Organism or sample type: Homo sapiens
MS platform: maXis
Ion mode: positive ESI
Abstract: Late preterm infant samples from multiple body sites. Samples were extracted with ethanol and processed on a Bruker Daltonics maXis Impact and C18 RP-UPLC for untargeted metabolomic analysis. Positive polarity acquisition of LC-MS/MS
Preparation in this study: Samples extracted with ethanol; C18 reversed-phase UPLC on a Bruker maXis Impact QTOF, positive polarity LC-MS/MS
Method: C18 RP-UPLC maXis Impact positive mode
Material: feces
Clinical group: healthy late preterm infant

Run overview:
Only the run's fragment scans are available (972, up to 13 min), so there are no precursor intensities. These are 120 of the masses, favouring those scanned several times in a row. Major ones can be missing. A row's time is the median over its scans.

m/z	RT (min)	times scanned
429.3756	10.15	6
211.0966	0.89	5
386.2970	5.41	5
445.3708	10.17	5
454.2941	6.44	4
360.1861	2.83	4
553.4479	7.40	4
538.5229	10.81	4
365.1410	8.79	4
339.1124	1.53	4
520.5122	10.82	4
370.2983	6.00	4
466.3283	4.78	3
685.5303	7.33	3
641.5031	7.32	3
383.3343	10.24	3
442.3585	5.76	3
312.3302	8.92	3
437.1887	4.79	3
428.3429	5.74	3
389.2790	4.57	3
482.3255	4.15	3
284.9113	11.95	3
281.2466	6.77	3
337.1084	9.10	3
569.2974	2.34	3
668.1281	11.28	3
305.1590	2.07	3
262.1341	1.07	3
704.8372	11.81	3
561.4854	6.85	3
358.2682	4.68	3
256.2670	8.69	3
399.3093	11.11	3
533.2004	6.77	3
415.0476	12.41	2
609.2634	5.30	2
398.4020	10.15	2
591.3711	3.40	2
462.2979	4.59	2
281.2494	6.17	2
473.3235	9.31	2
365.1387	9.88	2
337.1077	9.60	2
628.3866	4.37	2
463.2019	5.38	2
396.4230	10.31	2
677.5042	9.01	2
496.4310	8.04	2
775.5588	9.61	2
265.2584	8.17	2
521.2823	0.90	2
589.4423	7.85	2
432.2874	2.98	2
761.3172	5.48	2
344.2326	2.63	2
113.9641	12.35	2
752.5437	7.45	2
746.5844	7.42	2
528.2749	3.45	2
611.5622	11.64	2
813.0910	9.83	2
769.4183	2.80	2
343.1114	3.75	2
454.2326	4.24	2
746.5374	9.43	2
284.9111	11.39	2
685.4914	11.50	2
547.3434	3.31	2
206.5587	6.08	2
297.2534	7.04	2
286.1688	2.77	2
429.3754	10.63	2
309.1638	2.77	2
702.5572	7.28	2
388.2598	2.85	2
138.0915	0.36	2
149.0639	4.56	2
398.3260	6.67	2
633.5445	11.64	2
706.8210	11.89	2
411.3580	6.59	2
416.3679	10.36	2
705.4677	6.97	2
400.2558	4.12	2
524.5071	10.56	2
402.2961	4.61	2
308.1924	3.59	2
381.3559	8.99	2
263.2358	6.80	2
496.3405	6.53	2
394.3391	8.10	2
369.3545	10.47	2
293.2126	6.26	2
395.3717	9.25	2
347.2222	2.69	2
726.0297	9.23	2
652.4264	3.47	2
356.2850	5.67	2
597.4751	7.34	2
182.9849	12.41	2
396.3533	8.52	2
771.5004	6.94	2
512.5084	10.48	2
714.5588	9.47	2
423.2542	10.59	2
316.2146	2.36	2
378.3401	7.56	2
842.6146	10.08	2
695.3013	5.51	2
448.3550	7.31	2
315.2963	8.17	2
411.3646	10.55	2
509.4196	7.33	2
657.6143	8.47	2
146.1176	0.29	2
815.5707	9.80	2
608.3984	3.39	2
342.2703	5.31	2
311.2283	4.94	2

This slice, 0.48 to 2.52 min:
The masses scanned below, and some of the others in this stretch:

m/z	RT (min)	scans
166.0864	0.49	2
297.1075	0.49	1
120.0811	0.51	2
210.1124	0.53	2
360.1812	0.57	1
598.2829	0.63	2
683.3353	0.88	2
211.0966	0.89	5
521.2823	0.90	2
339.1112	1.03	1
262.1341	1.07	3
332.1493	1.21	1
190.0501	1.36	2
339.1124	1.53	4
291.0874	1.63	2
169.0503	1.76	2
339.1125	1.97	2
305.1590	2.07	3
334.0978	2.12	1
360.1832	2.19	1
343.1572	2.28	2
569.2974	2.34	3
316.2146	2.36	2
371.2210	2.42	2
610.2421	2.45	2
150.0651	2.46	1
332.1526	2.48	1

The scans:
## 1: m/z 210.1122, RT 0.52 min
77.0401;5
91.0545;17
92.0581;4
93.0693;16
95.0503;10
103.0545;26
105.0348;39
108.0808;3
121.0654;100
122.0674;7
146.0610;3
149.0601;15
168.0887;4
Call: The ion is C11H16NO3+.
Fragment ions:
  149.0601 C9H9O2+
  121.0654 C8H9O+
  105.0348 C7H5O+
  103.0545 C8H7+
  95.0503 C6H7O+
  93.0693 C7H9+
  91.0545 C7H7+
  77.0401 C6H5+

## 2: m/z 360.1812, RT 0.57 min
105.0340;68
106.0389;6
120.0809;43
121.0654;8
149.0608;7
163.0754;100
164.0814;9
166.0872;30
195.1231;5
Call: The ion is C20H26NO5+. Class: Benzene and substituted derivatives.
Fragment ions:
  195.1231 C8H19O5+
  166.0872 C9H12NO2+
  163.0754 C10H11O2+
  149.0608 C9H9O2+
  121.0654 C8H9O+
  105.0340 C7H5O+

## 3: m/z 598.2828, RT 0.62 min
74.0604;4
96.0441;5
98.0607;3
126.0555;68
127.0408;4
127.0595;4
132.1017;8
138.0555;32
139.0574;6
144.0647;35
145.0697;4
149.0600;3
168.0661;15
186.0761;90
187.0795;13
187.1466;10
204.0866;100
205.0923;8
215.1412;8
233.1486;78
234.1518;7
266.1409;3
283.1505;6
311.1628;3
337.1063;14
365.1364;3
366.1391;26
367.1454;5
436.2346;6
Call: Ion C24H44N3O14+, likely [M+H]+ of C24H43N3O14; structure open. Class: Organooxygen compounds.
Possible structures for C24H43N3O14 [M+H]+ (probability):
  CCC(C)C(NC(=O)C(N)C(C)OC1OC(CO)C(O)C(OC2OC(CO)C(O)C(O)C2O)C1NC(C)=O)C(=O)O (in silico), p=0.08
  CC(=O)NC1C(OC(C)C(N)C(=O)NC(CC(C)C)C(=O)O)OC(CO)C(O)C1OC1OC(CO)C(O)C(O)C1O (in silico), p=0.04
  not listed, p=0.88
Fragment ions:
  233.1486 C10H21N2O4+
  215.1412 C10H19N2O3+
  204.0866 C8H14NO5+
  187.1466 C9H19N2O2+
  186.0761 C8H12NO4+
  168.0661 C8H10NO3+
  144.0647 C6H10NO3+
  138.0555 C7H8NO2+
  132.1017 C6H14NO2+
  127.0408 C6H7O3+
  126.0555 C6H8NO2+
  96.0441 C5H6NO+

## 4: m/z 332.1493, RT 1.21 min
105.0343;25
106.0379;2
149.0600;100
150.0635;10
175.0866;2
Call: C18H18O5, seen as [M+NH4]+; assigned to Diethylene glycol dibenzoate, O=C(OCCOCCOC(=O)c1ccccc1)c1ccccc1. Class: Benzene and substituted derivatives.
Possible structures for C18H18O5 [M+NH4]+ (probability):
  Diethylene glycol dibenzoate, O=C(OCCOCCOC(=O)c1ccccc1)c1ccccc1, p=0.97
  not listed, p=0.03
Fragment ions:
  149.0600 C9H9O2+ (*CCOC(=O)c1ccccc1)
  105.0343 C7H5O+ benzoyl

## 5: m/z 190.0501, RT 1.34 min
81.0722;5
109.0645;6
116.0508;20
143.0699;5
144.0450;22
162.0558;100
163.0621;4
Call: Likely Kynurenic acid, O=C(O)c1cc(=O)c2ccccc2[nH]1 (C10H7NO3, [M+H]+). Class: Quinolines and derivatives.
Possible structures for C10H7NO3 [M+H]+ (probability):
  Kynurenic acid, O=C(O)c1cc(=O)c2ccccc2[nH]1, p=0.79
  8-hydroxy-2-quinolinecarboxylic acid, O=C(O)c1ccc2cccc(O)c2n1, p=0.05
  not listed, p=0.16
Fragment ions:
  162.0558 C9H8NO2+
  144.0450 C9H6NO+
  116.0508 C8H6N+

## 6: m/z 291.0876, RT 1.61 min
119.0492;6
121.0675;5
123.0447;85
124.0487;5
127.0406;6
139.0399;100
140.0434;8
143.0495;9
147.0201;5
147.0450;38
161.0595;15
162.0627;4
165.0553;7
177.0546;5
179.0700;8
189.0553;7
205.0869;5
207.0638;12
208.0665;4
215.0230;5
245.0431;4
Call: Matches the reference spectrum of epicatechin. Formula C15H14O6, ion [M+H]+, structure Oc1cc(O)c2c(c1)OC(c1ccc(O)c(O)c1)C(O)C2. Could also be 3`,4,4`,5,7-Pentahydroxyflavan (Oc1cc(O)c2c(c1)OC(c1ccc(O)c(O)c1)CC2O). Class: Phenylpropanoids and polyketides / Flavonoids.
Fragment ions:
  189.0553 C11H9O3+
  179.0700 C10H11O3+
  177.0546 C10H9O3+
  165.0553 C9H9O3+
  161.0595 C10H9O2+
  147.0450 C9H7O2+
  143.0495 C10H7O+
  139.0399 C7H7O3+
  127.0406 C6H7O3+
  123.0447 C7H7O2+
  119.0492 C8H7O+

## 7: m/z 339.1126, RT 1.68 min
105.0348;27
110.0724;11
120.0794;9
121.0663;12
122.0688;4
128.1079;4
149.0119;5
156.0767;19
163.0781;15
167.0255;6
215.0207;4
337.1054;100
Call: [M+Na]+ of C18H18O5; best candidate, uncertain: Diethylene glycol dibenzoate, O=C(OCCOCCOC(=O)c1ccccc1)c1ccccc1. What was isolated is the M+2 isotope of that ion.

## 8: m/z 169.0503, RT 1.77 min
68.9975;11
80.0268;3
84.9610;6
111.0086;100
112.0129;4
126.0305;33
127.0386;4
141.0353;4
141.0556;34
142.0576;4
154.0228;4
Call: [M+H]+ of C8H8O4; best candidate, uncertain: 2,6-Dimethoxyquinone, COC1=CC(=O)C=C(OC)C1=O. Class: Organooxygen compounds.
Possible structures for C8H8O4 [M+H]+ (probability):
  2,6-Dimethoxyquinone, COC1=CC(=O)C=C(OC)C1=O, p=0.60
  2,5-Dimethoxy-1,4-benzoquinone, COC1=CC(=O)C(OC)=CC1=O, p=0.14
  4,5-dimethoxycyclohexa-3,5-diene-1,2-dione, COC1=CC(=O)C(=O)C=C1OC, p=0.05
  3,5-dimethoxycyclohexa-3,5-diene-1,2-dione, COC1=CC(=O)C(=O)C(OC)=C1, p=0.04
  not listed, p=0.17
Fragment ions:
  141.0556 C7H9O3+
  111.0086 C5H3O3+
  68.9975 C3HO2+

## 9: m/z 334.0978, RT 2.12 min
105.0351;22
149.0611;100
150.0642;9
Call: Unknown.

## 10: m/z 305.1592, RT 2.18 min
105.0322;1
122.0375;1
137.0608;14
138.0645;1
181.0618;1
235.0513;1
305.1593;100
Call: Likely Hexaethylene glycol, OCCOCCOCCOCCOCCOCCO (C12H26O7, [M+Na]+). Another ion of the same compound would help confirm this.
Fragment ions:
  305.1593 precursor
  137.0608 C8H9O2+

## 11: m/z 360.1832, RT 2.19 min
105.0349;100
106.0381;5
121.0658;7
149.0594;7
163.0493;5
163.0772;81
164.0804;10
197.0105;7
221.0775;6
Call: [M+NH4]+ of C20H22O5; best candidate, uncertain: Di(propylene glycol) dibenzoate, CC(COCC(C)OC(=O)c1ccccc1)OC(=O)c1ccccc1. Class: Benzene and substituted derivatives.
Possible structures for C20H22O5 [M+NH4]+ (probability):
  Di(propylene glycol) dibenzoate, CC(COCC(C)OC(=O)c1ccccc1)OC(=O)c1ccccc1, p=0.62
  2-(2-benzoyloxypropoxy)propyl benzoate, CC(COC(=O)c1ccccc1)OCC(C)OC(=O)c1ccccc1, p=0.14
  2-(1-benzoyloxypropan-2-yloxy)propyl benzoate, CC(COC(=O)c1ccccc1)OC(C)COC(=O)c1ccccc1, p=0.06
  3-(3-benzoyloxypropoxy)propyl benzoate, O=C(OCCCOCCCOC(=O)c1ccccc1)c1ccccc1, p=0.04
  not listed, p=0.14
Fragment ions:
  163.0772 C10H11O2+
  149.0594 C9H9O2+
  121.0658 C8H9O+
  105.0349 C7H5O+

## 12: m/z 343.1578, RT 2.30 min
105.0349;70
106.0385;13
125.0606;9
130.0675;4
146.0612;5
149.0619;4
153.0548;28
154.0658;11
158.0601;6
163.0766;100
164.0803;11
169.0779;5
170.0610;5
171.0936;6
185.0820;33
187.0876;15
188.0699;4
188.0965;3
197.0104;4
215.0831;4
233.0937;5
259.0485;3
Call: [M+H]+ of C20H22O5; probably Di(propylene glycol) dibenzoate, CC(COCC(C)OC(=O)c1ccccc1)OC(=O)c1ccccc1 or a near isomer.
Possible structures for C20H22O5 [M+H]+ (probability):
  Di(propylene glycol) dibenzoate, CC(COCC(C)OC(=O)c1ccccc1)OC(=O)c1ccccc1, p=0.40
  2-(2-benzoyloxypropoxy)propyl benzoate, CC(COC(=O)c1ccccc1)OCC(C)OC(=O)c1ccccc1, p=0.19
  3-(3-benzoyloxypropoxy)propyl benzoate, O=C(OCCCOCCCOC(=O)c1ccccc1)c1ccccc1, p=0.09
  2-(1-benzoyloxypropan-2-yloxy)propyl benzoate, CC(COC(=O)c1ccccc1)OC(C)COC(=O)c1ccccc1, p=0.07
  not listed, p=0.25
Fragment ions:
  185.0820 C9H13O4+
  163.0766 C10H11O2+
  153.0548 C8H9O3+
  149.0619 C9H9O2+
  125.0606 C7H9O2+
  105.0349 C7H5O+

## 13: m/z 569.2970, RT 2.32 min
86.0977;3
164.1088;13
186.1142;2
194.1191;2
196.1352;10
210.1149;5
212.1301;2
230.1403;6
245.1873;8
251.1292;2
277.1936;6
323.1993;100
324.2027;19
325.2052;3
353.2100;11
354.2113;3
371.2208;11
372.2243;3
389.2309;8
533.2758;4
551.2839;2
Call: Formula candidates: C30H41N4O7+, score 0.13.

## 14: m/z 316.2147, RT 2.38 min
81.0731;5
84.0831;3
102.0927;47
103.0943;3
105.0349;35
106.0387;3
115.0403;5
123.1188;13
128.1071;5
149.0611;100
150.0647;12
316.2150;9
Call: Ion C16H30NO5+, likely [M+H]+ of C16H29NO5; structure open. This scan alone may not settle the call.
Possible structures for C16H29NO5 [M+H]+ (probability):
  COC(=O)CCC(=O)OCCN1C(C)(C)CC(O)CC1(C)C, p=0.09
  CC1(C)CC(OC(=O)CCCC(=O)O)CC(C)(C)N1CCO (in silico), p=0.03
  not listed, p=0.88
Fragment ions:
  316.2150 precursor
  149.0611 C9H9O2+
  128.1071 C7H14NO+
  123.1188 C9H15+
  115.0403 C5H7O3+
  105.0349 C7H5O+
  102.0927 C5H12NO+

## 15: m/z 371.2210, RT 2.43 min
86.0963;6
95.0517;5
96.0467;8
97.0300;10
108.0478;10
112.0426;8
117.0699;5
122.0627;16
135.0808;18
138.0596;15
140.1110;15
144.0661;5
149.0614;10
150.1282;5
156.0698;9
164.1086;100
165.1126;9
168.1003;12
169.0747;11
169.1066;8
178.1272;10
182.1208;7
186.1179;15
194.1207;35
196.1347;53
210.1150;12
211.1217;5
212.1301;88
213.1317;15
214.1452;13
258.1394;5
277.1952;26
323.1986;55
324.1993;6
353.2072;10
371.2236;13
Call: Tentative composition C18H31N2O6+.
Fragment ions:
  371.2236 precursor
  353.2072 C18H29N2O5+
  323.1986 C17H27N2O4+
  277.1952 C16H25N2O2+
  214.1452 C11H20NO3+
  212.1301 C11H18NO3+
  210.1150 C11H16NO3+
  196.1347 C11H18NO2+
  194.1207 C11H16NO2+
  164.1086 C10H14NO+
  150.1282 C10H16N+
  149.0614 C9H9O2+
  144.0661 C6H10NO3+
  135.0808 C9H11O+
  117.0699 C9H9+
  97.0300 C5H5O2+
  96.0467 C5H6NO+
  86.0963 C5H12N+

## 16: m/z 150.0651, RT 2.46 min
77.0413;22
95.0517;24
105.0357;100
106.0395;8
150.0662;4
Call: Tentative composition C7H8N3O+. This scan alone may not settle the call. Much of the strong signal is not assigned to this ion.

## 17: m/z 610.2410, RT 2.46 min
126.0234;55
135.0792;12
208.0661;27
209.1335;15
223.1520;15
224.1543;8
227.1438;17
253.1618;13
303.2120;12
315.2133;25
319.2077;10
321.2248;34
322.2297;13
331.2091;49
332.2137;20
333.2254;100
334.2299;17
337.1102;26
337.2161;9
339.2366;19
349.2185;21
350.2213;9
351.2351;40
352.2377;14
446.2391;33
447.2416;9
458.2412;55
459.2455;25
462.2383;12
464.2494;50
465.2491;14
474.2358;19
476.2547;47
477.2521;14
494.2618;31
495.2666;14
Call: Ion C26H44NO11S2+, likely [M+H]+ of C26H43NO11S2; structure open. Another ion of the same compound would help confirm this.
Fragment ions:
  477.2521 C23H41O8S+
  337.2161 C23H29O2+
  337.1102 C17H21O5S+
  303.2120 C23H27+
  227.1438 C16H19O+
  209.1335 C16H17+
  208.0661 C7H14NO4S+
  126.0234 C2H8NO3S+

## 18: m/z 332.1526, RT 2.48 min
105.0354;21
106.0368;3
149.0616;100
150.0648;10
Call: C18H18O5, seen as [M+NH4]+; assigned to Diethylene glycol dibenzoate, O=C(OCCOCCOC(=O)c1ccccc1)c1ccccc1.
Possible structures for C18H18O5 [M+NH4]+ (probability):
  Diethylene glycol dibenzoate, O=C(OCCOCCOC(=O)c1ccccc1)c1ccccc1, p=0.97
  not listed, p=0.03
Fragment ions:
  149.0616 C9H9O2+ (*CCOC(=O)c1ccccc1)
  105.0354 C7H5O+ benzoyl

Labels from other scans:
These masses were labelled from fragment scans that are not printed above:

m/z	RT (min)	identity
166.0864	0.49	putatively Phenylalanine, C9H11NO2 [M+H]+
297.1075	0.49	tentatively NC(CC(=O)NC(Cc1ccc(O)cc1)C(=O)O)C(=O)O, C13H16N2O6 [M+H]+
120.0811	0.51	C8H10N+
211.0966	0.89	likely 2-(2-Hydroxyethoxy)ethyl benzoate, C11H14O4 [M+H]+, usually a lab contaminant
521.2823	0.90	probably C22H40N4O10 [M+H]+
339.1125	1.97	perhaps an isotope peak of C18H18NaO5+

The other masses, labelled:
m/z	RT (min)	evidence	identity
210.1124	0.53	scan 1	C11H16NO3+
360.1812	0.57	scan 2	C20H26NO5+
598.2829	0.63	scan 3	probably C24H43N3O14 [M+H]+
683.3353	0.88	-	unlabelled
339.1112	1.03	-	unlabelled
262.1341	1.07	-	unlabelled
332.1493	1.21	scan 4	Diethylene glycol dibenzoate, C18H18O5 [M+NH4]+, usually a lab contaminant
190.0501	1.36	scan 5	likely Kynurenic acid, C10H7NO3 [M+H]+
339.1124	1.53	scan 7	perhaps an isotope peak of C18H18NaO5+
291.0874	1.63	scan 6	putatively epicatechin or an isomer, C15H14O6 [M+H]+
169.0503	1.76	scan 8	tentatively 2,6-Dimethoxyquinone, C8H8O4 [M+H]+
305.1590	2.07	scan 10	likely Hexaethylene glycol, C12H26O7 [M+Na]+, usually a lab contaminant
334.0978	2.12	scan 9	unlabelled
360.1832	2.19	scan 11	tentatively Di(propylene glycol) dibenzoate, C20H22O5 [M+NH4]+, usually a lab contaminant
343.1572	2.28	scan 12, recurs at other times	likely Di(propylene glycol) dibenzoate or an isomer, C20H22O5 [M+H]+, usually a lab contaminant (perhaps background, or a peak's tail)
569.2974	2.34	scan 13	unlabelled
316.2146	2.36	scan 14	probably C16H29NO5 [M+H]+
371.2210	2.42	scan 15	tentatively C18H31N2O6+
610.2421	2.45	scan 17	probably C26H43NO11S2 [M+H]+
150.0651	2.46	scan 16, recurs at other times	tentatively C7H8N3O+ (the spectrum may be mixed) (perhaps background, or a peak's tail)
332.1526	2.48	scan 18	Diethylene glycol dibenzoate, C18H18O5 [M+NH4]+, usually a lab contaminant